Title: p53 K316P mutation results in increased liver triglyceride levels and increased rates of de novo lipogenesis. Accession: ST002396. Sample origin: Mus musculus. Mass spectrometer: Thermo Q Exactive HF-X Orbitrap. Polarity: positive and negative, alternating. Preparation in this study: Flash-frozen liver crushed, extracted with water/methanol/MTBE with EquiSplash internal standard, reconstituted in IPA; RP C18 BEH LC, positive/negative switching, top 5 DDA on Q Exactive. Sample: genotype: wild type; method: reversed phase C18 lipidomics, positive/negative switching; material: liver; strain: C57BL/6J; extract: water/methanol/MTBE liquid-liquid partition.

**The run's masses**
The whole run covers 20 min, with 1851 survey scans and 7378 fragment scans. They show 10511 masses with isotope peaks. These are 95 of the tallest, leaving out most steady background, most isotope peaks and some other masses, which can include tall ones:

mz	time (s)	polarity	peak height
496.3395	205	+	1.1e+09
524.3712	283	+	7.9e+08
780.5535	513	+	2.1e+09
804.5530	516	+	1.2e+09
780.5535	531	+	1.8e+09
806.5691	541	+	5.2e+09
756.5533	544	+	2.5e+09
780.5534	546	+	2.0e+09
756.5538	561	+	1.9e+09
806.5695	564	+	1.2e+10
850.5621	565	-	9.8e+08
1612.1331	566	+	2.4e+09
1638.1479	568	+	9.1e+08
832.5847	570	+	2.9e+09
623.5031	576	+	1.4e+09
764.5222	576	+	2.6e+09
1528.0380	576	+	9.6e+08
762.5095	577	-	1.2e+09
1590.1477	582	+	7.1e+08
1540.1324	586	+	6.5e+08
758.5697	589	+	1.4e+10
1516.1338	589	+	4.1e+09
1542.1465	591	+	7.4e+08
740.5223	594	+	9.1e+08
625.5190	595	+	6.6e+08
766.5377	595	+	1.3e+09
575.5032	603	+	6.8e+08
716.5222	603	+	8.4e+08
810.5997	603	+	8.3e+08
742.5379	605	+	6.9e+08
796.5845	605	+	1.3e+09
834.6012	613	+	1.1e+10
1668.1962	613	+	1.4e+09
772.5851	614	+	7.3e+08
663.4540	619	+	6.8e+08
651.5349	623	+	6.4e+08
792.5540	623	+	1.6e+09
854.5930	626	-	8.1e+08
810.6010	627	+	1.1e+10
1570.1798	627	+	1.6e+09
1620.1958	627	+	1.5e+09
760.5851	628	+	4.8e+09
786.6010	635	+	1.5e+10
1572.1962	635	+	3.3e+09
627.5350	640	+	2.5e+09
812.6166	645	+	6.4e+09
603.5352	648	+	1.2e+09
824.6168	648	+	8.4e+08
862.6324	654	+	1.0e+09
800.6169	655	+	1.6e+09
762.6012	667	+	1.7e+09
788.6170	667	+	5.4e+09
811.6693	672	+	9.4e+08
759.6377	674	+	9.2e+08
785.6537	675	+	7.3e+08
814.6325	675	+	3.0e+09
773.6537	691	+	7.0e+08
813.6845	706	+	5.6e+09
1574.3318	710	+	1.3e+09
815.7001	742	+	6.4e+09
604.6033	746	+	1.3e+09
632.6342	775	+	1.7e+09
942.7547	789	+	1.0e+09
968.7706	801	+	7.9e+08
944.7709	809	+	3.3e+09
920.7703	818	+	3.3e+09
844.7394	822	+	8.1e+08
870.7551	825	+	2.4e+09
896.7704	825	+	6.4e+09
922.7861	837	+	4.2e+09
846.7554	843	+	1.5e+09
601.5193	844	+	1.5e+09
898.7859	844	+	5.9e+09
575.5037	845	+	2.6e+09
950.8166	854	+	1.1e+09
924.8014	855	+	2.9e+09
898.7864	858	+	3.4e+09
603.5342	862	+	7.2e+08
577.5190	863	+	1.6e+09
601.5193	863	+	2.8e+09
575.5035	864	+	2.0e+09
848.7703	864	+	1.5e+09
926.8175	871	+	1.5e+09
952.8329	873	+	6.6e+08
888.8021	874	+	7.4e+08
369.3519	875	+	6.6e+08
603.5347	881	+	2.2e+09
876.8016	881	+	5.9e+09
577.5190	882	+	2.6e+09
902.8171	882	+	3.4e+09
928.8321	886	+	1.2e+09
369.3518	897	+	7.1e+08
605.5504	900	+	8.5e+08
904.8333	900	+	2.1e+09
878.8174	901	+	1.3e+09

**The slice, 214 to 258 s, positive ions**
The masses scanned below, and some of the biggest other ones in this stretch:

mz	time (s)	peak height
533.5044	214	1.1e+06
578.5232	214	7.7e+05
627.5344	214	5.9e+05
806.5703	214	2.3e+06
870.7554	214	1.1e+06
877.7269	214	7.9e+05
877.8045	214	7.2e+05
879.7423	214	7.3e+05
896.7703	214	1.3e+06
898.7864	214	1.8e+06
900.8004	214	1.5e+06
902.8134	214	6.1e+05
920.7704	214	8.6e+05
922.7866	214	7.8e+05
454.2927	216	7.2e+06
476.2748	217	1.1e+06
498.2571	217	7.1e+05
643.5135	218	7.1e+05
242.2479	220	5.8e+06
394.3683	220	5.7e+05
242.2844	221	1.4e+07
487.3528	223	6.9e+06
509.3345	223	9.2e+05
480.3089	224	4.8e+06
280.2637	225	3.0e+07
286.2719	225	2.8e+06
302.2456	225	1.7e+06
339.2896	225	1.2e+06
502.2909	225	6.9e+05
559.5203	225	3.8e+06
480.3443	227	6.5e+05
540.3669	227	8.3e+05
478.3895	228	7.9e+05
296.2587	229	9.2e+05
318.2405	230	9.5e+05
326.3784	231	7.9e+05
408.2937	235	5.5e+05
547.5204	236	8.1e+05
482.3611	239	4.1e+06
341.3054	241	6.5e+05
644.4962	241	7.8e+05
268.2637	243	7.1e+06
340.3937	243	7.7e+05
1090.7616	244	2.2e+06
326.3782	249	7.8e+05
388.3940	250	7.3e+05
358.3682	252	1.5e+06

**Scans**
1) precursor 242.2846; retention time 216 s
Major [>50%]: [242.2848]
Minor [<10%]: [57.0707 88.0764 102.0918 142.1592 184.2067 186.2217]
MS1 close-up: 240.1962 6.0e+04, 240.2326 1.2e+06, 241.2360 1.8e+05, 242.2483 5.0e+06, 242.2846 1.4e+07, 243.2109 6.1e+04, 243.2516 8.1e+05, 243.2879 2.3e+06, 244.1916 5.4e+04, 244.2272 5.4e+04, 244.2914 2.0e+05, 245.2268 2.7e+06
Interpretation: The ion is C16H36N+. Confidence 1.00. Likely class: Organonitrogen compounds.
Assigned peaks:
m/z 242.2848 precursor
m/z 186.2217 C12H28N+ (loss of C4H8)
m/z 184.2067 C12H26N+ (loss of C4H10)
m/z 142.1592 C9H20N+
m/z 57.0707 C4H9+

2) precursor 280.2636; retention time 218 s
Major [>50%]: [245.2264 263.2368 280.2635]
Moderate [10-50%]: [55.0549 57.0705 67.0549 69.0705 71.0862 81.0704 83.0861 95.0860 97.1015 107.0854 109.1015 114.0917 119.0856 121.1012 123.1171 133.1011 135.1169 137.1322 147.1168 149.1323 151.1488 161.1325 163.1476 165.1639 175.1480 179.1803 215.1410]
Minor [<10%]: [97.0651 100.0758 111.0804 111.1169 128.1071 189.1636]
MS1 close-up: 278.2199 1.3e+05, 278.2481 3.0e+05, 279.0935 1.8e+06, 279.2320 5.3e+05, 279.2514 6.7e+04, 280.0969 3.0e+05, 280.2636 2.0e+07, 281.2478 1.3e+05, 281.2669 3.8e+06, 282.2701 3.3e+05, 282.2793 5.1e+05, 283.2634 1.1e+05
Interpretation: The ion is C18H34NO+. Confidence 1.00.
Assigned peaks:
m/z 280.2635 precursor
m/z 263.2368 C18H31O+ (loss of NH3)
m/z 245.2264 C18H29+ (loss of H2O + NH3)
m/z 179.1803 C13H23+
m/z 165.1639 C12H21+
m/z 151.1488 C11H19+
m/z 149.1323 C11H17+
m/z 147.1168 C11H15+
m/z 137.1322 C10H17+
m/z 135.1169 C10H15+
m/z 133.1011 C10H13+
m/z 128.1071 C7H14NO+
m/z 123.1171 C9H15+
m/z 121.1012 C9H13+
m/z 119.0856 C9H11+
m/z 114.0917 C6H12NO+
m/z 111.1169 C8H15+
m/z 111.0804 C7H11O+
m/z 109.1015 C8H13+
m/z 107.0854 C8H11+
m/z 100.0758 C5H10NO+
m/z 97.1015 C7H13+
m/z 97.0651 C6H9O+
m/z 95.0860 C7H11+
m/z 83.0861 C6H11+
m/z 81.0704 C6H9+
m/z 71.0862 C5H11+
m/z 69.0705 C5H9+
m/z 67.0549 C5H7+
m/z 57.0705 C4H9+
m/z 55.0549 C4H7+

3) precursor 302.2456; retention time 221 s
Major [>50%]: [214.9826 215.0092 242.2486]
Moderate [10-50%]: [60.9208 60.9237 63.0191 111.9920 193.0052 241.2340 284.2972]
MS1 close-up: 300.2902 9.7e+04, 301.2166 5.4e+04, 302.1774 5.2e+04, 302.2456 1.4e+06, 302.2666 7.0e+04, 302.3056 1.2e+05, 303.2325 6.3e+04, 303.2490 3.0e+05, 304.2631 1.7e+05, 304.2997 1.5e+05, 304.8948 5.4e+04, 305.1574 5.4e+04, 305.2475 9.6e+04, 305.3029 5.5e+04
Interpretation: Elutes with scan 2, and the two masses fit one molecule, C18H33NO, as [M+H]+ there and [M+Na]+ here. The ion is then C18H33NNaO+.

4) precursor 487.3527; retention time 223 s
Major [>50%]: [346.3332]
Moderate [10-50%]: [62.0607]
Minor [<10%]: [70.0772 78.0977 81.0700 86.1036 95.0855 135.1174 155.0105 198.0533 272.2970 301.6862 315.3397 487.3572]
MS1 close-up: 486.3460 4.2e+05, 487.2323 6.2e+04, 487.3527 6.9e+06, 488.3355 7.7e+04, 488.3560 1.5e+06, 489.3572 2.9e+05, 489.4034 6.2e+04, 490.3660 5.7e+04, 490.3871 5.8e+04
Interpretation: Small ions: 62.0607 C2H8NO+. Candidate ion formulas, none certain: C29H47N2O4+, score 0.58. The first would be C29H46N2O4 as [M+H]+.

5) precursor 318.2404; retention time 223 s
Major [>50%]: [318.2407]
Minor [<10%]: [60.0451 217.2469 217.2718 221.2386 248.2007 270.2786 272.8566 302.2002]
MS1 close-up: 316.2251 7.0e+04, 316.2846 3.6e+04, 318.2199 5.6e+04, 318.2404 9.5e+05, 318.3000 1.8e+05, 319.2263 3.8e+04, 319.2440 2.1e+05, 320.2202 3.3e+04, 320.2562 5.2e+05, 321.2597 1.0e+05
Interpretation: The ion is C18H33NNaO2+. This ion alone may not settle the call.

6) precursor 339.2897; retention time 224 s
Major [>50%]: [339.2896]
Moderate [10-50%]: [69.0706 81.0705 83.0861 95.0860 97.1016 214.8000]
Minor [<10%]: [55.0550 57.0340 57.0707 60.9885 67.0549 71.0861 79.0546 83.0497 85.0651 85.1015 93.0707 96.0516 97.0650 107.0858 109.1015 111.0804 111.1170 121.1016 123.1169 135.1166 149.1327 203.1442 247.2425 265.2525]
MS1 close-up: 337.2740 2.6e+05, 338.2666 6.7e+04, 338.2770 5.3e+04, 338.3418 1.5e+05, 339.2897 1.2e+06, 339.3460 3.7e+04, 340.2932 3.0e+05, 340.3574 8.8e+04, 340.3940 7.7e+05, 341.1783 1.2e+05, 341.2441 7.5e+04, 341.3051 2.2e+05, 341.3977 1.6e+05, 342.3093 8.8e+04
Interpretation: The ion is C21H39O3+. Confidence 1.00. Likely class: Glycerolipids.
Assigned peaks:
m/z 339.2896 precursor
m/z 265.2525 C18H33O+ (loss of C3H6O2)
m/z 247.2425 C18H31+ (loss of C3H8O3)
m/z 149.1327 C11H17+
m/z 135.1166 C10H15+
m/z 123.1169 C9H15+
m/z 121.1016 C9H13+
m/z 111.1170 C8H15+
m/z 111.0804 C7H11O+
m/z 109.1015 C8H13+
m/z 107.0858 C8H11+
m/z 97.1016 C7H13+
m/z 97.0650 C6H9O+
m/z 95.0860 C7H11+
m/z 93.0707 C7H9+
m/z 85.1015 C6H13+
m/z 85.0651 C5H9O+
m/z 83.0861 C6H11+
m/z 83.0497 C5H7O+
m/z 81.0705 C6H9+
m/z 79.0546 C6H7+
m/z 71.0861 C5H11+
m/z 69.0706 C5H9+
m/z 67.0549 C5H7+
m/z 57.0707 C4H9+
m/z 57.0340 C3H5O+
m/z 55.0550 C4H7+

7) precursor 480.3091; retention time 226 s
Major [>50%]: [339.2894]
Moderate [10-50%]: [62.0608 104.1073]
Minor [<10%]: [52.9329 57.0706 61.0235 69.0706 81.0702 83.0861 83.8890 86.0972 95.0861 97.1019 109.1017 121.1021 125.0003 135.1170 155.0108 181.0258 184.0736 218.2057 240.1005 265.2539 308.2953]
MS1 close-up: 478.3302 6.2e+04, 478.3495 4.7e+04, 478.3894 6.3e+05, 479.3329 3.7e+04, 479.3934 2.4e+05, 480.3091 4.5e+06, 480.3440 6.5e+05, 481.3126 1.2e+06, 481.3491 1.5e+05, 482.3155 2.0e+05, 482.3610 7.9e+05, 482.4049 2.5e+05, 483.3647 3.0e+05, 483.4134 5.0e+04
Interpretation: The ion is C23H47NO7P+. Confidence 1.00. Likely class: Glycerophospholipids.
Assigned peaks:
m/z 339.2894 C21H39O3+
m/z 308.2953 C20H38NO+
m/z 240.1005 C8H19NO5P+
m/z 184.0736 C5H15NO4P+
m/z 181.0258 C5H10O5P+
m/z 155.0108 C3H8O5P+
m/z 104.1073 C5H14NO+
m/z 97.1019 C7H13+
m/z 86.0972 C5H12N+
m/z 62.0608 C2H8NO+

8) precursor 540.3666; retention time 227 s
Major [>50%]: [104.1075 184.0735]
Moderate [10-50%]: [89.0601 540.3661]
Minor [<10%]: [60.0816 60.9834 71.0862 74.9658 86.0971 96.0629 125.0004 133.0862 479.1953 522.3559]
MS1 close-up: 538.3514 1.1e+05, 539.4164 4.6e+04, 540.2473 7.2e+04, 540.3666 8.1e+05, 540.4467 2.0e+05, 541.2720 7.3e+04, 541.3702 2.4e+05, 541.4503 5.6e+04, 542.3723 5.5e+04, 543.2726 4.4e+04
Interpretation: Tentatively the lipid LPC 18:0;O (C26H54NO8P, [M+H]+). Confidence 0.82.
Assigned peaks:
m/z 540.3661 precursor
m/z 522.3559 C26H53NO7P+ (loss of H2O)
m/z 184.0735 C5H15NO4P+
m/z 133.0862 C6H13O3+
m/z 125.0004 C2H6O4P+
m/z 104.1075 C5H14NO+
m/z 89.0601 C4H9O2+
m/z 86.0971 C5H12N+
m/z 71.0862 C5H11+

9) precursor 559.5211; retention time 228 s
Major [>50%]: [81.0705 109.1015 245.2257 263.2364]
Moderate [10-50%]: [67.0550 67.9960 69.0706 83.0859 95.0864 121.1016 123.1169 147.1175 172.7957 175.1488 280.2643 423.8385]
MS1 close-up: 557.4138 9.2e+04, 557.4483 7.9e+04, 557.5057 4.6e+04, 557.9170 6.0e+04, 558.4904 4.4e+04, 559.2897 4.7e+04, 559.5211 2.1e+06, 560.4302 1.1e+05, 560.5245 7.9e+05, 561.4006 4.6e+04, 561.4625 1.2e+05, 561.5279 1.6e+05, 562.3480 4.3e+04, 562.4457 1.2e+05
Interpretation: Appears at about the same time as scan 2, and the two masses fit one molecule, C18H33NO, as [M+H]+ there and [2M+H]+ here. So this ion is probably C36H67N2O2+.
Assigned peaks:
m/z 280.2643 C18H34NO+
m/z 175.1488 C13H19+
m/z 147.1175 C11H15+
m/z 123.1169 C9H15+
m/z 121.1016 C9H13+
m/z 109.1015 C8H13+
m/z 95.0864 C7H11+
m/z 83.0859 C6H11+
m/z 81.0705 C6H9+
m/z 69.0706 C5H9+
m/z 67.0550 C5H7+

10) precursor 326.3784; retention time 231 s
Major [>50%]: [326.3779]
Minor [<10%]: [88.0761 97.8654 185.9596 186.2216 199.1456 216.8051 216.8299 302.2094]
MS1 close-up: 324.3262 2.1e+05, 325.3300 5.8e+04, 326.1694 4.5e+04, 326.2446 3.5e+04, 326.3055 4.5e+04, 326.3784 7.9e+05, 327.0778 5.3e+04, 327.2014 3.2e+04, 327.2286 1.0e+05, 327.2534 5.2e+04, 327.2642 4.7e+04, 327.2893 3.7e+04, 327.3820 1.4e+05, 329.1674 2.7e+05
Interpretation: Tentative composition C22H48N+.

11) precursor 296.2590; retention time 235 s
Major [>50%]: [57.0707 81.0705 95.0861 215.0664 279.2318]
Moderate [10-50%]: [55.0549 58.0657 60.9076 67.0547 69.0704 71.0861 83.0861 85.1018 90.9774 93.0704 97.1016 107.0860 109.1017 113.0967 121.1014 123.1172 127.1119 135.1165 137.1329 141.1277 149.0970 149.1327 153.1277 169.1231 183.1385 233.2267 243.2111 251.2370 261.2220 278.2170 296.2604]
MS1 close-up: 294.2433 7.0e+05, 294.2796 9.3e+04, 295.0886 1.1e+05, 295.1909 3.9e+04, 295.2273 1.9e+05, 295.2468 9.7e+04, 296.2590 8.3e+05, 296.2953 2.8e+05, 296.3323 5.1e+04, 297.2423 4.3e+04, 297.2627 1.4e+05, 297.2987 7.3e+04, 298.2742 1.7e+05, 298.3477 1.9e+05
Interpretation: The ion is C18H34NO2+. Confidence 1.00.
Assigned peaks:
m/z 296.2604 precursor
m/z 279.2318 C18H31O2+ (loss of NH3)
m/z 261.2220 C18H29O+ (loss of H2O + NH3)
m/z 251.2370 C17H31O+ (loss of CH3NO)
m/z 243.2111 C18H27+ (loss of 2 H2O + NH3)
m/z 233.2267 C17H29+ (loss of CH5NO2)
m/z 183.1385 C11H19O2+
m/z 169.1231 C10H17O2+
m/z 153.1277 C10H17O+
m/z 149.1327 C11H17+
m/z 149.0970 C10H13O+
m/z 141.1277 C9H17O+
m/z 137.1329 C10H17+
m/z 135.1165 C10H15+
m/z 127.1119 C8H15O+
m/z 123.1172 C9H15+
m/z 121.1014 C9H13+
m/z 113.0967 C7H13O+
m/z 109.1017 C8H13+
m/z 107.0860 C8H11+
m/z 97.1016 C7H13+
m/z 95.0861 C7H11+
m/z 93.0704 C7H9+
m/z 85.1018 C6H13+
m/z 83.0861 C6H11+
m/z 81.0705 C6H9+
m/z 71.0861 C5H11+
m/z 69.0704 C5H9+
m/z 67.0547 C5H7+
m/z 57.0707 C4H9+
m/z 55.0549 C4H7+

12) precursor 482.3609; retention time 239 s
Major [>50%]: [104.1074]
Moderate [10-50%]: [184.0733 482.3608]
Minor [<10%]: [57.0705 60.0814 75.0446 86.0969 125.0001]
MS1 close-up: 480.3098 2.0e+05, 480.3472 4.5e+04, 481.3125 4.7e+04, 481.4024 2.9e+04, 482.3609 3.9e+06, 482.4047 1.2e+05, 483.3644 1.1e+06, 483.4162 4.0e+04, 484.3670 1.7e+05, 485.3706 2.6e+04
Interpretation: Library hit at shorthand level: LPC O-16:0 | C24H52NO6P | [M+H]+. (ether lysophosphatidylcholine).
Assigned peaks:
m/z 482.3608 precursor
m/z 184.0733 C5H15NO4P+
m/z 125.0001 C2H6O4P+
m/z 104.1074 C5H14NO+
m/z 86.0969 C5H12N+
m/z 75.0446 C3H7O2+
m/z 60.0814 C3H10N+
m/z 57.0705 C4H9+

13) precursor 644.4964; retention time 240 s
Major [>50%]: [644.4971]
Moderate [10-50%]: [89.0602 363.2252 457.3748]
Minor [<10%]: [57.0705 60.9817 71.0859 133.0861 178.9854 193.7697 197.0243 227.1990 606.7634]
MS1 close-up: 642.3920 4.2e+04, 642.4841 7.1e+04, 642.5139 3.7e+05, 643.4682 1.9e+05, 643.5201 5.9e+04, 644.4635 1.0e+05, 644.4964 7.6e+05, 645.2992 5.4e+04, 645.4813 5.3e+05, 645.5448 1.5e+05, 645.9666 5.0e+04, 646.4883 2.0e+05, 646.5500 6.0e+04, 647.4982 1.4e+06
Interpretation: Small ions: 89.0602 C4H9O2+, 71.0859 C5H11+, 57.0705 C4H9+.

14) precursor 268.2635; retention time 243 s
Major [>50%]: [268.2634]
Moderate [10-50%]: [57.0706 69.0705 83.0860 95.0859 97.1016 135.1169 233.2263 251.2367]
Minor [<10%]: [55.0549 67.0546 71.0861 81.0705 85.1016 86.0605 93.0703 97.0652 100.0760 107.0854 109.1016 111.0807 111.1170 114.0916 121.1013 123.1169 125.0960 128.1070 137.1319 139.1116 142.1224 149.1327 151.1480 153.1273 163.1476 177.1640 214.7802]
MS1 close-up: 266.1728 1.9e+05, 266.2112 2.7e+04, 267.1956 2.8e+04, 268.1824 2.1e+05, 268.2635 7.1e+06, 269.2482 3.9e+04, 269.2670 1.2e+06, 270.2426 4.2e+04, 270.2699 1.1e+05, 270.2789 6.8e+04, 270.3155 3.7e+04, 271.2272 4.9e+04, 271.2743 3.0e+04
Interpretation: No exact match. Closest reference: FA 18:1 amide ([M+H]+ 282.2791), shifted by -14.0157 (-CH2). So [M+H]+ of C17H33NO. Suggests one CH2 fewer (demethylated form or lower homolog).
Assigned peaks:
m/z 268.2634 precursor
m/z 251.2367 C17H31O+ (loss of NH3)
m/z 233.2263 C17H29+ (loss of H2O + NH3)
m/z 153.1273 C10H17O+
m/z 151.1480 C11H19+
m/z 142.1224 C8H16NO+
m/z 139.1116 C9H15O+
m/z 135.1169 C10H15+
m/z 128.1070 C7H14NO+
m/z 125.0960 C8H13O+
m/z 123.1169 C9H15+
m/z 121.1013 C9H13+
m/z 114.0916 C6H12NO+
m/z 111.1170 C8H15+
m/z 111.0807 C7H11O+
m/z 109.1016 C8H13+
m/z 107.0854 C8H11+
m/z 100.0760 C5H10NO+
m/z 97.1016 C7H13+
m/z 97.0652 C6H9O+
m/z 95.0859 C7H11+
m/z 93.0703 C7H9+
m/z 86.0605 C4H8NO+
m/z 85.1016 C6H13+
m/z 83.0860 C6H11+
m/z 81.0705 C6H9+
m/z 71.0861 C5H11+
m/z 69.0705 C5H9+
m/z 67.0546 C5H7+
m/z 57.0706 C4H9+
m/z 55.0549 C4H7+

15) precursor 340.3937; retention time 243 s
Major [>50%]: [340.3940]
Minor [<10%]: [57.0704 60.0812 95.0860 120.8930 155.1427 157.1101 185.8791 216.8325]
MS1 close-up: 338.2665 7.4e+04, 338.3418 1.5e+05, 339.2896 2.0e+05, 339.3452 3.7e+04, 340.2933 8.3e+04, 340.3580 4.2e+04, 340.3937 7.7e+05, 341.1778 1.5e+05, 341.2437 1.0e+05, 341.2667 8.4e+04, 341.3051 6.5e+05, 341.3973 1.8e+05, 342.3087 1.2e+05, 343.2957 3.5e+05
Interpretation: The ion is C23H50N+. A better scan would help confirm this.

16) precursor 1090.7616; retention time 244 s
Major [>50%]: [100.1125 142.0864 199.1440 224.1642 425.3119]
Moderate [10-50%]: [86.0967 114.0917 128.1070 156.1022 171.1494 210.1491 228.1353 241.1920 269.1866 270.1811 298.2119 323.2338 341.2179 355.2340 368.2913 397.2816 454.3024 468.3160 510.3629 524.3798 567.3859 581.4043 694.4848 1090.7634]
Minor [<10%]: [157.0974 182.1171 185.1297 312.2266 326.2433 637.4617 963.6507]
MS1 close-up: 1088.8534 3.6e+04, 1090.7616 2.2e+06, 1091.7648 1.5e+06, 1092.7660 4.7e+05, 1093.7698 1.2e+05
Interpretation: Likely formula C55H99N11O11 ([M+H]+, ion C55H100N11O11+). Confidence 0.78.
Assigned peaks:
m/z 1090.7634 precursor
m/z 963.6507 C49H87N8O11+
m/z 368.2913 C20H38N3O3+
m/z 326.2433 C13H28N9O+
m/z 323.2338 C18H31N2O3+
m/z 298.2119 C11H24N9O+
m/z 269.1866 C14H25N2O3+
m/z 241.1920 C13H25N2O2+
m/z 228.1353 C10H18N3O3+
m/z 224.1642 C11H20N4O+•
m/z 210.1491 C12H20NO2+
m/z 199.1440 C10H19N2O2+
m/z 185.1297 C9H17N2O2+
m/z 171.1494 C9H19N2O+
m/z 157.0974 C7H13N2O2+
m/z 156.1022 C8H14NO2+
m/z 142.0864 C7H12NO2+
m/z 128.1070 C7H14NO+
m/z 114.0917 C6H12NO+
m/z 100.1125 C6H14N+
m/z 86.0967 C5H12N+
Possible structures for C55H99N11O11 [M+H]+ (probability):
CCC1NC(=O)CN(C)C(=O)C(C(C)C)N(C)C(=O)C(CC(C)C)N(C)C(=O)C(CC(C)C)N(C)C(=O)C(C)NC(=O)C(C)NC(=O)C(CC(C)C)N(C)C(=O)C(C(C)C)NC(=O)C(CC(C)C)N(C)C(=O)CN(C)C1=O: 17%
other: 83%

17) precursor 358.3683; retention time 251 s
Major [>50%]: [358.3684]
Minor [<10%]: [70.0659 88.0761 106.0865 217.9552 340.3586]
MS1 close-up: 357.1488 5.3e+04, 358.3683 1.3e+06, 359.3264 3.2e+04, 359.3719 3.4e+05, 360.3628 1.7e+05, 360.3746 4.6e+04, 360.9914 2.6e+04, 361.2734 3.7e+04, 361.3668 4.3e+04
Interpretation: The ion is C22H48NO2+. Confidence 1.00.
Assigned peaks:
m/z 358.3684 precursor
m/z 340.3586 C22H46NO+ (loss of H2O)

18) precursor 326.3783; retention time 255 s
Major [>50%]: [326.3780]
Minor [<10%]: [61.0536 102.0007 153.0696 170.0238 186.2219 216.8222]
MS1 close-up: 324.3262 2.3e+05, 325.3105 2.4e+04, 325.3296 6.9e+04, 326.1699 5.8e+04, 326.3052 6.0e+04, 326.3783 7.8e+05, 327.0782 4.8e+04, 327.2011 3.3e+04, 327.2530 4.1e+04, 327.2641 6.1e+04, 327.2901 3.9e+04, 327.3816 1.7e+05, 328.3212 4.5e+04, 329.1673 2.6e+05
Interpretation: The ion is C22H48N+.

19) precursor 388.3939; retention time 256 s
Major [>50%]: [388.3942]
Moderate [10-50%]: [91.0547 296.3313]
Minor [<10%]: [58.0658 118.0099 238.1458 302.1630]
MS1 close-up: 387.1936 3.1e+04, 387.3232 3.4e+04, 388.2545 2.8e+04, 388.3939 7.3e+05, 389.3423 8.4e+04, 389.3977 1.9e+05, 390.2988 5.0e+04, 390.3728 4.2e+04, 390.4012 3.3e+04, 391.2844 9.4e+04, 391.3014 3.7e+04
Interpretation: The ion is C27H50N+. Confidence 1.00. Likely class: Benzene and substituted derivatives.
Assigned peaks:
m/z 388.3942 precursor
m/z 296.3313 C20H42N+ (loss of C7H8)
m/z 91.0547 C7H7+
m/z 58.0658 C3H8N+

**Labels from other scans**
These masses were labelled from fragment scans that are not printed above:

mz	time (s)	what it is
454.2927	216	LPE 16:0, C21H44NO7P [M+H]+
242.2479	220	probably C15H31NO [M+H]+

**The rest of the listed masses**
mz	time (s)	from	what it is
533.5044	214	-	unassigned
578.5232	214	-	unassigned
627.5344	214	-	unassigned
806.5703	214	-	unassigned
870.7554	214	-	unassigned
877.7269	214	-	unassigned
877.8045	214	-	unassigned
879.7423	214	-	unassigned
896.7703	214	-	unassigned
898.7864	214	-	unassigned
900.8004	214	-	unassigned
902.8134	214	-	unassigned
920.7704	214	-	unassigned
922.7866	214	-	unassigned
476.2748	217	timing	probably [M+Na]+ of the molecule that gives 454.2927 (LPE 16:0)
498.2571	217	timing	probably [M+2Na-H]+ of the molecule that gives 454.2927 (LPE 16:0)
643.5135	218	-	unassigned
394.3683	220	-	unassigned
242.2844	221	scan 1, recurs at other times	C16H36N+ (perhaps background, or a peak's tail)
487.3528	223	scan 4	unassigned
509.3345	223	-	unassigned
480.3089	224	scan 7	C23H47NO7P+
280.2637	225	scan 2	C18H34NO+, which with 302.2456 and 559.5203 fits [M+H]+ of C18H33NO
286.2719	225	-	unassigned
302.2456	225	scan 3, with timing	probably [M+Na]+ of the molecule that gives 280.2637 (C18H33NO)
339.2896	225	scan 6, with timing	C21H39O3+, probably an in-source fragment of the molecule that gives 480.3089 (C23H47NO7P+)
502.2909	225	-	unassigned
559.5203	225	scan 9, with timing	probably [2M+H]+ of the molecule that gives 280.2637 (C18H33NO)
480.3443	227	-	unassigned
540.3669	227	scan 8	tentatively LPC 18:0;O, C26H54NO8P [M+H]+
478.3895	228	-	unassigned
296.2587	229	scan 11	C18H34NO2+
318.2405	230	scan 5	probably C18H33NNaO2+
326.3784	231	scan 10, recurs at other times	tentatively C22H48N+ (perhaps background, or a peak's tail)
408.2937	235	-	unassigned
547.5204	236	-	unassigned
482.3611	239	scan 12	putatively LPC O-16:0, C24H52NO6P [M+H]+
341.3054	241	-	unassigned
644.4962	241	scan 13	unassigned
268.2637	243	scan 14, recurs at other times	probably C17H33NO [M+H]+ (perhaps background, or a peak's tail)
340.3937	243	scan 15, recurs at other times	probably C23H50N+ (perhaps background, or a peak's tail)
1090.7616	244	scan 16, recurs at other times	probably C55H99N11O11 [M+H]+ (perhaps background, or a peak's tail)
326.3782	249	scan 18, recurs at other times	probably C22H48N+ (perhaps background, or a peak's tail)
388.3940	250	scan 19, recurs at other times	C27H50N+ (perhaps background, or a peak's tail)
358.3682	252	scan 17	C22H48NO2+

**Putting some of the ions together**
- At 216 s, 3 masses probably come from one molecule, LPE 16:0 (C21H44NO7P): 454.2927 [M+H]+, 476.2748 [M+Na]+ and 498.2571 [M+2Na-H]+.
- At 225 s, 3 masses probably come from one molecule, C18H33NO: 280.2637 [M+H]+, 302.2456 [M+Na]+ and 559.5203 [2M+H]+.